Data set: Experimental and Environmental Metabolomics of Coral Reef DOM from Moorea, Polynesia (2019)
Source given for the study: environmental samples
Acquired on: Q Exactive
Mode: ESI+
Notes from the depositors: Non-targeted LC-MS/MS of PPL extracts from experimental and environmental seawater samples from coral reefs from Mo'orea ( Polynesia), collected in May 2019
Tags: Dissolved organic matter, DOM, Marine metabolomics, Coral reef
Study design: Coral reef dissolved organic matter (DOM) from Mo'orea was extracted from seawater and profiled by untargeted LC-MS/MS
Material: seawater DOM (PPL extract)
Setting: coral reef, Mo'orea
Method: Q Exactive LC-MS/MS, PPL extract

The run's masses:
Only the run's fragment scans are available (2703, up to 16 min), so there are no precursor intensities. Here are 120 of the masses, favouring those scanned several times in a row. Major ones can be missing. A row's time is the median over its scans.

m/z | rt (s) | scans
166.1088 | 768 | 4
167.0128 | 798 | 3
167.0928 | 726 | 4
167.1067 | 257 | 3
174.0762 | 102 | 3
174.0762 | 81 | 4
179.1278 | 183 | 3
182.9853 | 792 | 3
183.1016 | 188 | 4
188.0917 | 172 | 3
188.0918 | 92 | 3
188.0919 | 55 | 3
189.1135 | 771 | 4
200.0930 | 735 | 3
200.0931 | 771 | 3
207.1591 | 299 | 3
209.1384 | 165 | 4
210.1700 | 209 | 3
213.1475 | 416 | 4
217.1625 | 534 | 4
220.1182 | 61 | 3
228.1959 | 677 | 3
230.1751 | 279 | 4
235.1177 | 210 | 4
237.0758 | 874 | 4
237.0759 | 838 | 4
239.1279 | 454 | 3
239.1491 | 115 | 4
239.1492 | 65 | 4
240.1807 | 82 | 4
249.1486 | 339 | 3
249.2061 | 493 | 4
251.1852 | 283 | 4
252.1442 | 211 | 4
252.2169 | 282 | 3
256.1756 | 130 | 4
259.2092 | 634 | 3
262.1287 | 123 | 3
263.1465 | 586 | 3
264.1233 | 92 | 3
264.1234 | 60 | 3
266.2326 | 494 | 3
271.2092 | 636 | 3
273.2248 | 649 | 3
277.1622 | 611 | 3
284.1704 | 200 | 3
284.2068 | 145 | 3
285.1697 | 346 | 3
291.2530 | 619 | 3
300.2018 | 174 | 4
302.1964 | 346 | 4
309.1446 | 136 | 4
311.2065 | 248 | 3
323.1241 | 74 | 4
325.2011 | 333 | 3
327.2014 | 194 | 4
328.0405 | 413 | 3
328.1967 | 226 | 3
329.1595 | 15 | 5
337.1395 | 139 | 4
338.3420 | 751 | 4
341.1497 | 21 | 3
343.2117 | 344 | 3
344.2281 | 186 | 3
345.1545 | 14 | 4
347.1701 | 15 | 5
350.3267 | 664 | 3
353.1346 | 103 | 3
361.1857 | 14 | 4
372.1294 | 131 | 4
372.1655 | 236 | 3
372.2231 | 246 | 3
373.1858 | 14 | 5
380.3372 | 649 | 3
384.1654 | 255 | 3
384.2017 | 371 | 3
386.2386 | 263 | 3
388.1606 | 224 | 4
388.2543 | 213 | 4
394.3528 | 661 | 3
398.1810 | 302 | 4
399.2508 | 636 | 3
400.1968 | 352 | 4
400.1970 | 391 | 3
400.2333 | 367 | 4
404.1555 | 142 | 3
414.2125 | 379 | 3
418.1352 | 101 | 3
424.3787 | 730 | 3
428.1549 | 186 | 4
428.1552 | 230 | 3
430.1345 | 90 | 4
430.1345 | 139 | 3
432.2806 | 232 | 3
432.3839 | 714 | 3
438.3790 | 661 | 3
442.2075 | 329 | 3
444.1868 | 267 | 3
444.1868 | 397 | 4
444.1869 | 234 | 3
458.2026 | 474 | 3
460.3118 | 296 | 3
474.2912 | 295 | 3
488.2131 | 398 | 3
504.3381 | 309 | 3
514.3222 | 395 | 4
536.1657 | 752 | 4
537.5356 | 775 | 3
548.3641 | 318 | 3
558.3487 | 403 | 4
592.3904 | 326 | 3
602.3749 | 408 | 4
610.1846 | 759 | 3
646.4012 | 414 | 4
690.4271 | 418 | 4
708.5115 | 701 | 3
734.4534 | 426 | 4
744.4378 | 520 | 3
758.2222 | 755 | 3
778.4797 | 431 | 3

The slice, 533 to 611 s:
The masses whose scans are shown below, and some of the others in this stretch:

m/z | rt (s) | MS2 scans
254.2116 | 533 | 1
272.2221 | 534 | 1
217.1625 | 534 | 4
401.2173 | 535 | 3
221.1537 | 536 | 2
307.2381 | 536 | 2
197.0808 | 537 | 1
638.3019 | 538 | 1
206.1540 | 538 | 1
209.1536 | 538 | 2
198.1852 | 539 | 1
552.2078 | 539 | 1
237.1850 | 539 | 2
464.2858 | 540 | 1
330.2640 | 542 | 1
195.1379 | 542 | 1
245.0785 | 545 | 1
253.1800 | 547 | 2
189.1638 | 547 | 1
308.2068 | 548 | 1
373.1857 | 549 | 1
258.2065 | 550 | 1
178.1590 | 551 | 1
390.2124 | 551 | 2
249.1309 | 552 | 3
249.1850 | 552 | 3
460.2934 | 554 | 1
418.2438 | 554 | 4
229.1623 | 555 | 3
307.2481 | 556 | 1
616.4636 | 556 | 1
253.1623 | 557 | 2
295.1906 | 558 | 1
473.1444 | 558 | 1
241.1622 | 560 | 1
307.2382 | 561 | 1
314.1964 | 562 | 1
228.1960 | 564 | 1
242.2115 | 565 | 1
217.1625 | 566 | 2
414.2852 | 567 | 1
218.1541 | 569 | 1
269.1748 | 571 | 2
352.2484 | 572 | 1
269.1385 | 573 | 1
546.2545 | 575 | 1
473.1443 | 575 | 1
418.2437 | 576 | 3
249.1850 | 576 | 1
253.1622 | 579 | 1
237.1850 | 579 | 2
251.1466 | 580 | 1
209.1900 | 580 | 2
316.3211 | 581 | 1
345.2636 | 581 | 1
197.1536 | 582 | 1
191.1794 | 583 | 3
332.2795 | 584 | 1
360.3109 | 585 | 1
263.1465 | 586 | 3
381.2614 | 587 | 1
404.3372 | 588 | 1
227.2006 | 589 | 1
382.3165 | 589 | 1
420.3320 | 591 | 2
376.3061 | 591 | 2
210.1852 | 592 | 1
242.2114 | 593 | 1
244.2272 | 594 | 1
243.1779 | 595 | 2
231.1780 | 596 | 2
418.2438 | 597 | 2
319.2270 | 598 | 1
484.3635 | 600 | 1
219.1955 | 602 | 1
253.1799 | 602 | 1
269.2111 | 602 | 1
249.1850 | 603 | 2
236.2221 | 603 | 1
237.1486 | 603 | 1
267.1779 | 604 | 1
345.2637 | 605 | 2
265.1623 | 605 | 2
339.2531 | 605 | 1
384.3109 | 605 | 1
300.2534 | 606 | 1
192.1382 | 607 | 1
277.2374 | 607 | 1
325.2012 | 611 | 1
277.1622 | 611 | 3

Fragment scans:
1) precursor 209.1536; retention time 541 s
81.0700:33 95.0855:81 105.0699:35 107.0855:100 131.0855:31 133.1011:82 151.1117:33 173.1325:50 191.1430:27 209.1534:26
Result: The ion is C13H21O2+. Estimated probability 1.00.
Annotated peaks: 209.1534: precursor; 191.1430: C13H19O+ (loss of H2O); 173.1325: C13H17+ (loss of 2 H2O); 151.1117: C10H15O+ (loss of C3H6O); 133.1011: C10H13+ (loss of C3H8O2); 131.0855: C10H11+; 107.0855: C8H11+ (loss of C5H10O2); 105.0699: C8H9+ (loss of C5H12O2); 95.0855: C7H11+ (loss of C6H10O2); 81.0700: C6H9+ (loss of C7H12O2)

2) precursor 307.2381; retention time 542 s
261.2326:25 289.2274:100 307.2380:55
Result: The ion is C18H31N2O2+. Estimated probability 0.99.
Annotated peaks: 307.2380: precursor; 289.2274: C18H29N2O+ (loss of H2O); 261.2326: C17H29N2+ (loss of CH2O2)

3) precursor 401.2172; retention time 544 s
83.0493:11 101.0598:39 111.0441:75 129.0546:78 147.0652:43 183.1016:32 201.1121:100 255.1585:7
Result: The ion is C20H33O8+. Estimated probability 1.00.
Annotated peaks: 255.1585: C14H23O4+ (loss of C6H10O4); 201.1121: C10H17O4+; 183.1016: C10H15O3+; 147.0652: C6H11O4+; 129.0546: C6H9O3+; 111.0441: C6H7O2+; 101.0598: C5H9O2+; 83.0493: C5H7O+

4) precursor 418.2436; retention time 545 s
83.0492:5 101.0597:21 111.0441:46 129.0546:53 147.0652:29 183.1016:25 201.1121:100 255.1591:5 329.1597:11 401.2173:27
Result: Level 3: C20H32O8 | [M+NH4]+ | (AA-BD)2 cylic or isomer | C1CCC(=O)OCCCCOC(=O)CCCCC(=O)OCCCCOC(=O)C1.
Annotated peaks: 401.2173: C20H33O8+ (loss of NH3); 255.1591: C14H23O4+ (loss of C6H13NO4); 201.1121: C10H17O4+; 183.1016: C10H15O3+; 147.0652: C6H11O4+; 129.0546: C6H9O3+; 111.0441: C6H7O2+; 101.0597: C5H9O2+; 83.0492: C5H7O+

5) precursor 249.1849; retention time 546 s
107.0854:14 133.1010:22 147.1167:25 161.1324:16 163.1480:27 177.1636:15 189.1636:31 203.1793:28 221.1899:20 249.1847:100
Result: The ion is C16H25O2+. Estimated probability 1.00.
Annotated peaks: 249.1847: precursor; 221.1899: C15H25O+ (loss of CO); 203.1793: C15H23+ (loss of CH2O2); 189.1636: C14H21+ (loss of C2H4O2); 177.1636: C13H21+ (loss of C3H4O2); 163.1480: C12H19+ (loss of C4H6O2); 161.1324: C12H17+ (loss of C4H8O2); 147.1167: C11H15+ (loss of C5H10O2); 133.1010: C10H13+ (loss of C6H12O2); 107.0854: C8H11+ (loss of C8H14O2)

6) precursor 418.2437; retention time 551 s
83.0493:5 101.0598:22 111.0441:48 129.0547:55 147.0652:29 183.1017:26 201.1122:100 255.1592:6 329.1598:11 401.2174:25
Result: Tentative: (AA-BD)2 cylic (C20H32O8, [M+NH4]+), O=C1CCCCC(=O)OCCCCOC(=O)CCCCC(=O)OCCCCO1, or a close isomer.
Annotated peaks: 401.2174: C20H33O8+ (loss of NH3); 255.1592: C14H23O4+ (loss of C6H13NO4); 201.1122: C10H17O4+; 183.1017: C10H15O3+; 147.0652: C6H11O4+; 129.0547: C6H9O3+; 111.0441: C6H7O2+; 101.0598: C5H9O2+; 83.0493: C5H7O+

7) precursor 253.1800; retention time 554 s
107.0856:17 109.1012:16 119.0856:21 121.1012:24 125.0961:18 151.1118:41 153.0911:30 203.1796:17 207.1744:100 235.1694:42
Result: C15H25O3+; most likely C15H24O3 as [M+H]+. No structure assigned. Estimated probability 0.84.
Annotated peaks: 235.1694: C15H23O2+ (loss of H2O); 207.1744: C14H23O+ (loss of CH2O2); 153.0911: C9H13O2+ (loss of C6H12O); 151.1118: C10H15O+ (loss of C5H10O2); 125.0961: C8H13O+ (loss of C7H12O2); 121.1012: C9H13+ (loss of C6H12O3); 119.0856: C9H11+ (loss of C6H14O3); 109.1012: C8H13+ (loss of C7H12O3); 107.0856: C8H11+ (loss of C7H14O3)

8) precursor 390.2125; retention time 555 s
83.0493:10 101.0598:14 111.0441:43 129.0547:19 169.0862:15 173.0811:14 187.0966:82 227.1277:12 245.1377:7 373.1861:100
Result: The ion is C18H32NO8+. Estimated probability 1.00. Likely class: Carboxylic acids and derivatives.
Annotated peaks: 373.1861: C18H29O8+ (loss of NH3); 245.1377: C12H21O5+ (loss of C6H11NO3); 227.1277: C12H19O4+ (loss of C6H13NO4); 187.0966: C9H15O4+; 173.0811: C8H13O4+; 169.0862: C9H13O3+; 129.0547: C6H9O3+; 111.0441: C6H7O2+; 101.0598: C5H9O2+; 83.0493: C5H7O+

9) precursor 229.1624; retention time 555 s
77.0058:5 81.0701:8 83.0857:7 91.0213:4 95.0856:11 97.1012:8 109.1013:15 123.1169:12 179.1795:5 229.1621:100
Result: C13H25OS+; most likely C13H24OS as [M+H]+. No structure assigned. Estimated probability 0.90.
Annotated peaks: 229.1621: precursor; 179.1795: C13H23+ (loss of H2OS); 123.1169: C9H15+ (loss of C4H10OS); 109.1013: C8H13+ (loss of C5H12OS); 97.1012: C7H13+ (loss of C6H12OS); 95.0856: C7H11+ (loss of C6H14OS); 91.0213: C3H7OS+ (loss of C10H18); 83.0857: C6H11+ (loss of C7H14OS); 81.0701: C6H9+ (loss of C7H16OS); 77.0058: C2H5OS+ (loss of C11H20)

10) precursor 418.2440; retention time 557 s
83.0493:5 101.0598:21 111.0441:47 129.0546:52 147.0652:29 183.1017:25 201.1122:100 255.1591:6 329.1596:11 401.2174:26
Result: Formula C20H32O8, ion [M+NH4]+. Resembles (AA-BD)2 cylic (O=C1CCCCC(=O)OCCCCOC(=O)CCCCC(=O)OCCCCO1) but not peak for peak; possibly an isomer.
Annotated peaks: 401.2174: C20H33O8+ (loss of NH3); 255.1591: C14H23O4+ (loss of C6H13NO4); 201.1122: C10H17O4+; 183.1017: C10H15O3+; 147.0652: C6H11O4+; 129.0546: C6H9O3+; 111.0441: C6H7O2+; 101.0598: C5H9O2+; 83.0493: C5H7O+

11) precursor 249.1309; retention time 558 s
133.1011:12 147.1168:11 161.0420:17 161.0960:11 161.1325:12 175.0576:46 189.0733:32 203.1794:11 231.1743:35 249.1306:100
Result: The ion is C15H21OS+. Estimated probability 0.91.
Annotated peaks: 249.1306: precursor; 189.0733: C12H13S+ (loss of C3H8O); 175.0576: C11H11S+ (loss of C4H10O); 161.1325: C12H17+ (loss of C3H4OS); 161.0960: C11H13O+ (loss of C4H8S); 161.0420: C10H9S+ (loss of C5H12O); 147.1168: C11H15+ (loss of C4H6OS); 133.1011: C10H13+ (loss of C5H8OS)

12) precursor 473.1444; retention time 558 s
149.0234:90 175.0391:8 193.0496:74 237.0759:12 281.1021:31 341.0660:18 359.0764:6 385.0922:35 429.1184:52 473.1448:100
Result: The ion is C24H25O10+. Estimated probability 1.00. Likely class: Carboxylic acids and derivatives.
Annotated peaks: 473.1448: precursor; 429.1184: C22H21O9+ (loss of C2H4O); 385.0922: C20H17O8+ (loss of C4H8O2); 359.0764: C18H15O8+ (loss of C6H10O2); 341.0660: C18H13O7+ (loss of C6H12O3); 281.1021: C14H17O6+ (loss of C10H8O4); 237.0759: C12H13O5+; 193.0496: C10H9O4+; 175.0391: C10H7O3+; 149.0234: C8H5O3+

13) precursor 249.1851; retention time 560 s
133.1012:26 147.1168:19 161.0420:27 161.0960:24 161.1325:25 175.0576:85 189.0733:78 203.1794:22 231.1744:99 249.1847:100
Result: The ion is C16H25O2+. Estimated probability 1.00.
Annotated peaks: 249.1847: precursor; 231.1744: C16H23O+ (loss of H2O); 203.1794: C15H23+ (loss of CH2O2); 161.1325: C12H17+ (loss of C4H8O2); 161.0960: C11H13O+ (loss of C5H12O); 147.1168: C11H15+ (loss of C5H10O2); 133.1012: C10H13+ (loss of C6H12O2)

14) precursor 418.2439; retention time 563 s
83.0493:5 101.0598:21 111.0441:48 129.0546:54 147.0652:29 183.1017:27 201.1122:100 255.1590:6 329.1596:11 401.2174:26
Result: Level 3: C20H32O8 | [M+NH4]+ | (AA-BD)2 cylic or isomer | O=C1CCCCC(=O)OCCCCOC(=O)CCCCC(=O)OCCCCO1.
Annotated peaks: 401.2174: C20H33O8+ (loss of NH3); 255.1590: C14H23O4+ (loss of C6H13NO4); 201.1122: C10H17O4+; 183.1017: C10H15O3+; 147.0652: C6H11O4+; 129.0546: C6H9O3+; 111.0441: C6H7O2+; 101.0598: C5H9O2+; 83.0493: C5H7O+

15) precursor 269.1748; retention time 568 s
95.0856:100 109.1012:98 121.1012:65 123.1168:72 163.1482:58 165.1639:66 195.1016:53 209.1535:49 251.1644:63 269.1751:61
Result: The ion is C15H25O4+. Estimated probability 1.00.
Annotated peaks: 269.1751: precursor; 251.1644: C15H23O3+ (loss of H2O); 209.1535: C13H21O2+ (loss of C2H4O2); 195.1016: C11H15O3+ (loss of C4H10O); 165.1639: C12H21+ (loss of C3H4O4); 163.1482: C12H19+ (loss of C3H6O4); 123.1168: C9H15+ (loss of C6H10O4); 121.1012: C9H13+ (loss of C6H12O4); 109.1012: C8H13+ (loss of C7H12O4); 95.0856: C7H11+ (loss of C8H14O4)

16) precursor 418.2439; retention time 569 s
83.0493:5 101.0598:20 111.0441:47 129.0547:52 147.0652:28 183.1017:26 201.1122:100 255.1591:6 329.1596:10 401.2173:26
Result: The ion is C20H36NO8+. Estimated probability 1.00.
Annotated peaks: 401.2173: C20H33O8+ (loss of NH3); 329.1596: C16H25O7+ (loss of C4H11NO); 255.1591: C14H23O4+ (loss of C6H13NO4); 201.1122: C10H17O4+; 183.1017: C10H15O3+; 147.0652: C6H11O4+; 129.0547: C6H9O3+; 111.0441: C6H7O2+; 101.0598: C5H9O2+; 83.0493: C5H7O+

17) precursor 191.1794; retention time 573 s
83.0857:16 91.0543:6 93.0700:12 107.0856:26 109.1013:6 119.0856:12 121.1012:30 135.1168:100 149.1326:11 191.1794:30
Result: The ion is C14H23+. Estimated probability 1.00.
Annotated peaks: 191.1794: precursor; 149.1326: C11H17+ (loss of C3H6); 135.1168: C10H15+ (loss of C4H8); 121.1012: C9H13+ (loss of C5H10); 119.0856: C9H11+ (loss of C5H12); 109.1013: C8H13+ (loss of C6H10); 107.0856: C8H11+ (loss of C6H12); 93.0700: C7H9+ (loss of C7H14); 91.0543: C7H7+ (loss of C7H16); 83.0857: C6H11+ (loss of C8H12)

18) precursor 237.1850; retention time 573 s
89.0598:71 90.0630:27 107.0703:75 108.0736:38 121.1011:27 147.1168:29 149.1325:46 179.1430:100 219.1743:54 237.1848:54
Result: C15H25O2+; most likely C15H24O2 as [M+H]+. No structure assigned. Estimated probability 0.94.
Annotated peaks: 237.1848: precursor; 219.1743: C15H23O+ (loss of H2O); 179.1430: C12H19O+ (loss of C3H6O); 149.1325: C11H17+ (loss of C4H8O2); 147.1168: C11H15+ (loss of C4H10O2); 121.1011: C9H13+ (loss of C6H12O2)

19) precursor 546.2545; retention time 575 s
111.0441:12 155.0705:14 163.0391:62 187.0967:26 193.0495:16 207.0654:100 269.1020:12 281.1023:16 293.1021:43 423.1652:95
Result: C25H40NO12+; most likely C25H36O12 as [M+NH4]+. No structure assigned. Estimated probability 0.97.
Annotated peaks: 293.1021: C15H17O6+; 281.1023: C14H17O6+; 269.1020: C13H17O6+; 207.0654: C11H11O4+; 193.0495: C10H9O4+; 187.0967: C9H15O4+; 163.0391: C9H7O3+; 155.0705: C8H11O3+; 111.0441: C6H7O2+

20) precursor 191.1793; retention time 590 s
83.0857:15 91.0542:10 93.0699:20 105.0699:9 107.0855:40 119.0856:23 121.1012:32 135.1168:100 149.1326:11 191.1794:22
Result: The ion is C14H23+. Estimated probability 1.00.
Annotated peaks: 191.1794: precursor; 149.1326: C11H17+ (loss of C3H6); 135.1168: C10H15+ (loss of C4H8); 121.1012: C9H13+ (loss of C5H10); 119.0856: C9H11+ (loss of C5H12); 107.0855: C8H11+ (loss of C6H12); 105.0699: C8H9+ (loss of C6H14); 93.0699: C7H9+ (loss of C7H14); 91.0542: C7H7+ (loss of C7H16); 83.0857: C6H11+ (loss of C8H12)

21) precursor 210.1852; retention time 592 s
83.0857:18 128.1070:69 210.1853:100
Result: The ion is C13H24NO+. Estimated probability 1.00.
Possible structures for C13H23NO [M+H]+ (probability): N,N-dicyclohexylformamide, O=CN(C1CCCCC1)C1CCCCC1, p=22%; N-cyclohexylcyclohexanecarboxamide, O=C(NC1CCCCC1)C1CCCCC1, p=5%; other, p=73%
Annotated peaks: 210.1853: precursor; 128.1070: C7H14NO+ (loss of C6H10); 83.0857: C6H11+ (loss of C7H13NO)

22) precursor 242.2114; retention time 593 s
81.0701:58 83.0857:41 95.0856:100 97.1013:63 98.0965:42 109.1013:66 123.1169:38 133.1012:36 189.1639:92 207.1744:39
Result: The ion is C14H28NO2+. Estimated probability 1.00.
Annotated peaks: 207.1744: C14H23O+ (loss of H2O + NH3); 189.1639: C14H21+ (loss of 2 H2O + NH3); 133.1012: C10H13+; 123.1169: C9H15+ (loss of C5H13NO2); 109.1013: C8H13+ (loss of C6H15NO2); 98.0965: C6H12N+ (loss of C8H16O2); 97.1013: C7H13+ (loss of C7H15NO2); 95.0856: C7H11+ (loss of C7H17NO2); 83.0857: C6H11+ (loss of C8H17NO2); 81.0701: C6H9+ (loss of C8H19NO2)

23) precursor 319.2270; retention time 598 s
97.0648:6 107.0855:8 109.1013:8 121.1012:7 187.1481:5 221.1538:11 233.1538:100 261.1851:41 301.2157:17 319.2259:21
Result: The ion is C20H31O3+. Estimated probability 1.00.
Annotated peaks: 319.2259: precursor; 301.2157: C20H29O2+ (loss of H2O); 261.1851: C17H25O2+ (loss of C3H6O); 233.1538: C15H21O2+ (loss of C5H10O); 221.1538: C14H21O2+ (loss of C6H10O); 187.1481: C14H19+ (loss of C6H12O3); 121.1012: C9H13+ (loss of C11H18O3); 109.1013: C8H13+; 107.0855: C8H11+; 97.0648: C6H9O+

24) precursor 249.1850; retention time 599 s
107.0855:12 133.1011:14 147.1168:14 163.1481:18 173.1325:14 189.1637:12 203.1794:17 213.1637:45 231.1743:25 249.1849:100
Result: The ion is C16H25O2+. Estimated probability 1.00.
Annotated peaks: 249.1849: precursor; 231.1743: C16H23O+ (loss of H2O); 213.1637: C16H21+ (loss of 2 H2O); 203.1794: C15H23+ (loss of CH2O2); 189.1637: C14H21+ (loss of C2H4O2); 173.1325: C13H17+ (loss of C3H8O2); 163.1481: C12H19+ (loss of C4H6O2); 147.1168: C11H15+ (loss of C5H10O2); 133.1011: C10H13+ (loss of C6H12O2); 107.0855: C8H11+ (loss of C8H14O2)

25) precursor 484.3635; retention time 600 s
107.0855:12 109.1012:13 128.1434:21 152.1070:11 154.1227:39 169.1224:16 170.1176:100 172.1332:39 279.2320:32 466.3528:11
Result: C27H50NO6+; most likely C27H49NO6 as [M+H]+. No structure assigned. Estimated probability 0.87.
Annotated peaks: 466.3528: C27H48NO5+ (loss of H2O); 279.2320: C18H31O2+; 172.1332: C9H18NO2+; 170.1176: C9H16NO2+; 169.1224: C10H17O2+; 154.1227: C9H16NO+; 152.1070: C9H14NO+; 128.1434: C8H18N+; 109.1012: C8H13+; 107.0855: C8H11+

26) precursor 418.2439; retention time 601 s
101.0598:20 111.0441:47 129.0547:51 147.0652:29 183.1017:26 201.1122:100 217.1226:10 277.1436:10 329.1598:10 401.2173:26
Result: The ion is C20H36NO8+. Estimated probability 1.00.
Annotated peaks: 401.2173: C20H33O8+ (loss of NH3); 329.1598: C16H25O7+ (loss of C4H11NO); 217.1226: C14H17O2+; 201.1122: C10H17O4+; 183.1017: C10H15O3+; 147.0652: C6H11O4+; 129.0547: C6H9O3+; 111.0441: C6H7O2+; 101.0598: C5H9O2+

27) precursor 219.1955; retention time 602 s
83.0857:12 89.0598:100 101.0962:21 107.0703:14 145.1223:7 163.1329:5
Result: The ion is C12H27O3+. Estimated probability 1.00. Likely class: Organooxygen compounds.
Annotated peaks: 163.1329: C8H19O3+ (loss of C4H8); 145.1223: C8H17O2+ (loss of C4H10O); 107.0703: C4H11O3+ (loss of C8H16); 101.0962: C6H13O+ (loss of C6H14O2); 83.0857: C6H11+

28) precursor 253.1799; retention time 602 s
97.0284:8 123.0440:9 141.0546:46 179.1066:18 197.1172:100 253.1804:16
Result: C15H25O3+; most likely C15H24O3 as [M+H]+. No structure assigned. Estimated probability 0.94.
Possible structures for C15H24O3 [M+H]+ (probability): 5,7-ditert-butyl-8-oxabicyclo[3.2.1]octane-3,6-dione, CC(C)(C)C1C(=O)C2(C(C)(C)C)CC(=O)CC1O2, p=9%; CC(C)(C)CC(=O)C=CC=CC(=O)OC(C)(C)C (in silico), p=4%; other, p=87%
Annotated peaks: 253.1804: precursor; 197.1172: C11H17O3+ (loss of C4H8); 179.1066: C11H15O2+ (loss of C4H10O); 141.0546: C7H9O3+ (loss of C8H16); 123.0440: C7H7O2+ (loss of C8H18O); 97.0284: C5H5O2+ (loss of C10H20O)

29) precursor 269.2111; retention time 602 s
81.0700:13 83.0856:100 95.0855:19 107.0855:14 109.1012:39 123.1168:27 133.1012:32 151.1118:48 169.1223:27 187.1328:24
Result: The ion is C16H29O3+. Estimated probability 0.99.
Annotated peaks: 187.1328: C10H19O3+ (loss of C6H10); 169.1223: C10H17O2+ (loss of C6H12O); 151.1118: C10H15O+ (loss of C6H14O2); 133.1012: C10H13+; 123.1168: C9H15+ (loss of C7H14O3); 109.1012: C8H13+ (loss of C8H16O3); 107.0855: C8H11+ (loss of C8H18O3); 95.0855: C7H11+ (loss of C9H18O3); 83.0856: C6H11+ (loss of C10H18O3); 81.0700: C6H9+ (loss of C10H20O3)

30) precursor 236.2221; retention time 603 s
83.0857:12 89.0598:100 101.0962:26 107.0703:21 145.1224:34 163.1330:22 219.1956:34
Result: Likely 1-[2-(2-butoxyethoxy)ethoxy]butane, CCCCOCCOCCOCCCC (C12H26O3, [M+NH4]+). Estimated probability 0.80. Likely class: Organooxygen compounds.
Possible structures for C12H26O3 [M+NH4]+ (probability): 1-[2-(2-butoxyethoxy)ethoxy]butane, CCCCOCCOCCOCCCC, p=80%; other, p=20%
Annotated peaks: 219.1956: C12H27O3+ (loss of NH3); 163.1330: C8H19O3+ (piece *OCCOCCOCCCC); 107.0703: C4H11O3+ (loss of C8H19N); 101.0962: C6H13O+ (piece *CCOCCCC); 83.0857: C6H11+

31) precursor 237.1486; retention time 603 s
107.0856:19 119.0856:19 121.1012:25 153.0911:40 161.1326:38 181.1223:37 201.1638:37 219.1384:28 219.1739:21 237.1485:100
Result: The ion is C14H21O3+. Estimated probability 1.00.
Annotated peaks: 237.1485: precursor; 219.1384: C14H19O2+ (loss of H2O); 181.1223: C11H17O2+ (loss of C3H4O); 161.1326: C12H17+ (loss of C2H4O3); 153.0911: C9H13O2+ (loss of C5H8O); 121.1012: C9H13+ (loss of C5H8O3); 119.0856: C9H11+ (loss of C5H10O3); 107.0856: C8H11+ (loss of C6H10O3)

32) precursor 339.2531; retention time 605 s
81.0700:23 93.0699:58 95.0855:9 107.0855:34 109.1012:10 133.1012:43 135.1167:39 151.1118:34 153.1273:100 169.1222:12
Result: C20H35O4+; most likely C20H34O4 as [M+H]+. No structure assigned. Estimated probability 0.93.
Annotated peaks: 169.1222: C10H17O2+ (loss of C10H18O2); 153.1273: C10H17O+ (loss of C10H18O3); 151.1118: C10H15O+ (loss of C10H20O3); 135.1167: C10H15+; 133.1012: C10H13+; 109.1012: C8H13+; 107.0855: C8H11+; 95.0855: C7H11+; 93.0699: C7H9+; 81.0700: C6H9+

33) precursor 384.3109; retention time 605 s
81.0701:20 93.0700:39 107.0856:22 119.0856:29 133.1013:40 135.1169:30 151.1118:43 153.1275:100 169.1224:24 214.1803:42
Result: The ion is C22H42NO4+. Estimated probability 1.00.
Annotated peaks: 214.1803: C12H24NO2+ (loss of C10H18O2); 169.1224: C10H17O2+; 153.1275: C10H17O+; 151.1118: C10H15O+; 135.1169: C10H15+; 133.1013: C10H13+; 119.0856: C9H11+; 107.0856: C8H11+; 93.0700: C7H9+; 81.0701: C6H9+

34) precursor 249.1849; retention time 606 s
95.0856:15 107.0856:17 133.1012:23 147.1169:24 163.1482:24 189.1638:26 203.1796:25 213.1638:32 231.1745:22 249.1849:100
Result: The ion is C16H25O2+. Estimated probability 1.00.
Annotated peaks: 249.1849: precursor; 231.1745: C16H23O+ (loss of H2O); 213.1638: C16H21+ (loss of 2 H2O); 203.1796: C15H23+ (loss of CH2O2); 189.1638: C14H21+ (loss of C2H4O2); 163.1482: C12H19+ (loss of C4H6O2); 147.1169: C11H15+ (loss of C5H10O2); 133.1012: C10H13+ (loss of C6H12O2); 107.0856: C8H11+ (loss of C8H14O2); 95.0856: C7H11+ (loss of C9H14O2)

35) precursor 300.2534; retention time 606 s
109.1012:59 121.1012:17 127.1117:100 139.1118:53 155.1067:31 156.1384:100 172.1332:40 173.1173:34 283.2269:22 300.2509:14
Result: The ion is C17H34NO3+. Estimated probability 0.99.
Annotated peaks: 300.2509: precursor; 283.2269: C17H31O3+ (loss of NH3); 173.1173: C9H17O3+ (loss of C8H17N); 172.1332: C9H18NO2+ (loss of C8H16O); 156.1384: C9H18NO+ (loss of C8H16O2); 155.1067: C9H15O2+ (loss of C8H19NO); 139.1118: C9H15O+ (loss of C8H19NO2); 127.1117: C8H15O+ (loss of C9H19NO2); 121.1012: C9H13+; 109.1012: C8H13+ (loss of C9H21NO3)

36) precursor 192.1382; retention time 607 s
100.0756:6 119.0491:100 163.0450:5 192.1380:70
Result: The ion is C12H18NO+. Estimated probability 1.00. Likely class: Benzene and substituted derivatives.
Annotated peaks: 192.1380: precursor; 119.0491: C8H7O+ (loss of C4H11N); 100.0756: C5H10NO+ (loss of C7H8)

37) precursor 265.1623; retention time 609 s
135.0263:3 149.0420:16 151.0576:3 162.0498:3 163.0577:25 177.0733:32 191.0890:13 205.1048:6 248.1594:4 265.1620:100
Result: Best ion formula, uncertain: C16H25OS+. Estimated probability 0.89.
Annotated peaks: 265.1620: precursor; 248.1594: C16H24S+•; 205.1048: C13H17S+ (loss of C3H8O); 191.0890: C12H15S+ (loss of C4H10O); 177.0733: C11H13S+ (loss of C5H12O); 163.0577: C10H11S+ (loss of C6H14O); 151.0576: C9H11S+ (loss of C7H14O); 149.0420: C9H9S+ (loss of C7H16O); 135.0263: C8H7S+ (loss of C8H18O)

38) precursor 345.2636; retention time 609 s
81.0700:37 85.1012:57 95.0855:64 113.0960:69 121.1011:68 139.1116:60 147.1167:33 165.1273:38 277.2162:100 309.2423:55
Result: Tentatively the lipid FA 18:1;O3 methyl ester (C19H36O5, [M+H]+). Estimated probability 0.54.
Annotated peaks: 309.2423: C19H33O3+ (loss of 2 H2O); 277.2162: C18H29O2+; 165.1273: C11H17O+; 147.1167: C11H15+; 139.1116: C9H15O+; 121.1011: C9H13+; 113.0960: C7H13O+; 95.0855: C7H11+; 85.1012: C6H13+; 81.0700: C6H9+

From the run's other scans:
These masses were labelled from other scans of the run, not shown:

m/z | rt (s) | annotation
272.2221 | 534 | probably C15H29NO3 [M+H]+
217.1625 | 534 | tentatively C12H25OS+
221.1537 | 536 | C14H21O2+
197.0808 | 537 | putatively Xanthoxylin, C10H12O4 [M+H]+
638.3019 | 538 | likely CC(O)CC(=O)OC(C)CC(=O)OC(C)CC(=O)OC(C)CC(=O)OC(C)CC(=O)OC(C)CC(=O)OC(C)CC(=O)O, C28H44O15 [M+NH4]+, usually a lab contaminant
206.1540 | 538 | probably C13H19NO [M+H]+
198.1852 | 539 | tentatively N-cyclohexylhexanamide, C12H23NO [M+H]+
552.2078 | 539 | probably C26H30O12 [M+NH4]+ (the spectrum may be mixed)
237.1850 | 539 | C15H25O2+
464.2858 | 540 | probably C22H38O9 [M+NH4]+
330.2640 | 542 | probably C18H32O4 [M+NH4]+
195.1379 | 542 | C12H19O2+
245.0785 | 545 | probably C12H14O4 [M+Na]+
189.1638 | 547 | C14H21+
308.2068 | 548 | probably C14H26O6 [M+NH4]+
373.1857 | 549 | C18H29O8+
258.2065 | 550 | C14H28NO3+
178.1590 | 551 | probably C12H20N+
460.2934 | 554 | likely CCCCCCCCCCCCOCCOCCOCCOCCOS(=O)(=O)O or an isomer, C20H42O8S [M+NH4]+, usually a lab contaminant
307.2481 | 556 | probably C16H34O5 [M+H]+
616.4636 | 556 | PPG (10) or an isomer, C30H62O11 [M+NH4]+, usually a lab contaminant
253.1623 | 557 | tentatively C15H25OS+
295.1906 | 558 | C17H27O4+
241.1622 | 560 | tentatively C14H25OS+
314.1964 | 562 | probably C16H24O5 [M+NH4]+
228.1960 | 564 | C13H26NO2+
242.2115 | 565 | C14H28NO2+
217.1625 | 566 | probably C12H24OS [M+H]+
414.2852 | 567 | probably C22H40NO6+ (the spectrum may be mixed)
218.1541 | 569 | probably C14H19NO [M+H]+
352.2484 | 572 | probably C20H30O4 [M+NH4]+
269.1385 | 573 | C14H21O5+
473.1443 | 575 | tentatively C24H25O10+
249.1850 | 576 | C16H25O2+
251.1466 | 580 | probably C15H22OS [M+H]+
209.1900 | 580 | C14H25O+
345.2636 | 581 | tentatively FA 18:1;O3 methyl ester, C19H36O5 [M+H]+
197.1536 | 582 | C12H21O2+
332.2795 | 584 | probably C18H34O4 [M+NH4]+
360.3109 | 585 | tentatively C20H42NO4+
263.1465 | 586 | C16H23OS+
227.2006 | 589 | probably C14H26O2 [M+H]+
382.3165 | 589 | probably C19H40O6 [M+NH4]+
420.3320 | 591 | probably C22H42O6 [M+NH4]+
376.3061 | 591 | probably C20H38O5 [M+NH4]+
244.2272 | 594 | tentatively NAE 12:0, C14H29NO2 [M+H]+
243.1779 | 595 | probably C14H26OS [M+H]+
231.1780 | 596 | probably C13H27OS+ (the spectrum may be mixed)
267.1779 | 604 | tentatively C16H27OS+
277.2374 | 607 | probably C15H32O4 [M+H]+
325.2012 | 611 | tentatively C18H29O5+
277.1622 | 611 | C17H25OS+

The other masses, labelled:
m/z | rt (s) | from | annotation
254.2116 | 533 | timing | probably [M+H-H2O]+ of the molecule that gives 272.2221 (C15H29NO3)
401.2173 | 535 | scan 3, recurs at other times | C20H33O8+ (perhaps background, or a peak's tail)
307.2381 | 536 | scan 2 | C18H31N2O2+
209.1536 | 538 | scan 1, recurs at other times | C13H21O2+ (perhaps background, or a peak's tail)
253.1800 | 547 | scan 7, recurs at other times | probably C15H24O3 [M+H]+ (perhaps background, or a peak's tail)
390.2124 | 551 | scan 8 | C18H32NO8+
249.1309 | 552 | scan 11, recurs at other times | C15H21OS+ (perhaps background, or a peak's tail)
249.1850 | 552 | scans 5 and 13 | C16H25O2+
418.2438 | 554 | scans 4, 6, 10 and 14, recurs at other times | tentatively (AA-BD)2 cylic or an isomer, C20H32O8 [M+NH4]+, usually a lab contaminant (perhaps background, or a peak's tail)
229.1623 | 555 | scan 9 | probably C13H24OS [M+H]+
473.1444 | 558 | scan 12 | C24H25O10+
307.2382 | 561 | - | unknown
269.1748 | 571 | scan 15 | C15H25O4+
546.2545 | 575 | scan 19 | probably C25H36O12 [M+NH4]+
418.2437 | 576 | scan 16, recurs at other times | C20H36NO8+ (perhaps background, or a peak's tail)
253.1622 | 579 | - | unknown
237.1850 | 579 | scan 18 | probably C15H24O2 [M+H]+
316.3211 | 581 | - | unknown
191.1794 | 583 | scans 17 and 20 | C14H23+
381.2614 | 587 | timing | probably [M+Na]+ of the molecule that gives 376.3061 (C20H38O5)
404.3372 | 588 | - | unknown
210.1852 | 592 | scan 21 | C13H24NO+
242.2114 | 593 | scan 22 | C14H28NO2+
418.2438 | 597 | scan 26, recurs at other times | C20H36NO8+ (perhaps background, or a peak's tail)
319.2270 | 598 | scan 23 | C20H31O3+
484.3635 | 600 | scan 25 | probably C27H49NO6 [M+H]+
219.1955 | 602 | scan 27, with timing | probably [M+H]+ of the molecule that gives 236.2221 (likely 1-[2-(2-butoxyethoxy)ethoxy]butane), usually a lab contaminant
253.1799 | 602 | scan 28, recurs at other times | probably C15H24O3 [M+H]+ (perhaps background, or a peak's tail)
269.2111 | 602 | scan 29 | C16H29O3+
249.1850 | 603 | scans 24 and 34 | C16H25O2+
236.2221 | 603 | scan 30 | likely 1-[2-(2-butoxyethoxy)ethoxy]butane, C12H26O3 [M+NH4]+, usually a lab contaminant
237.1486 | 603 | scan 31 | C14H21O3+
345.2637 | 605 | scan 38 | tentatively FA 18:1;O3 methyl ester, C19H36O5 [M+H]+
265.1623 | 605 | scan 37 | tentatively C16H25OS+
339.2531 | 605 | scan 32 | probably C20H34O4 [M+H]+
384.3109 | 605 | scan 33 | C22H42NO4+
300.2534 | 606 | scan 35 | C17H34NO3+
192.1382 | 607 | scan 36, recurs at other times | C12H18NO+ (perhaps background, or a peak's tail)

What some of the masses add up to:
- At 534 s, 2 masses probably come from one molecule, C15H29NO3: 272.2221 [M+H]+ and 254.2116 [M+H-H2O]+.
- At 591 s, 2 masses probably come from one molecule, C20H38O5: 376.3061 [M+NH4]+ and 381.2614 [M+Na]+.
- At 603 s, 2 masses probably come from one molecule, likely 1-[2-(2-butoxyethoxy)ethoxy]butane (C12H26O3), usually a lab contaminant: 236.2221 [M+NH4]+ and 219.1955 [M+H]+.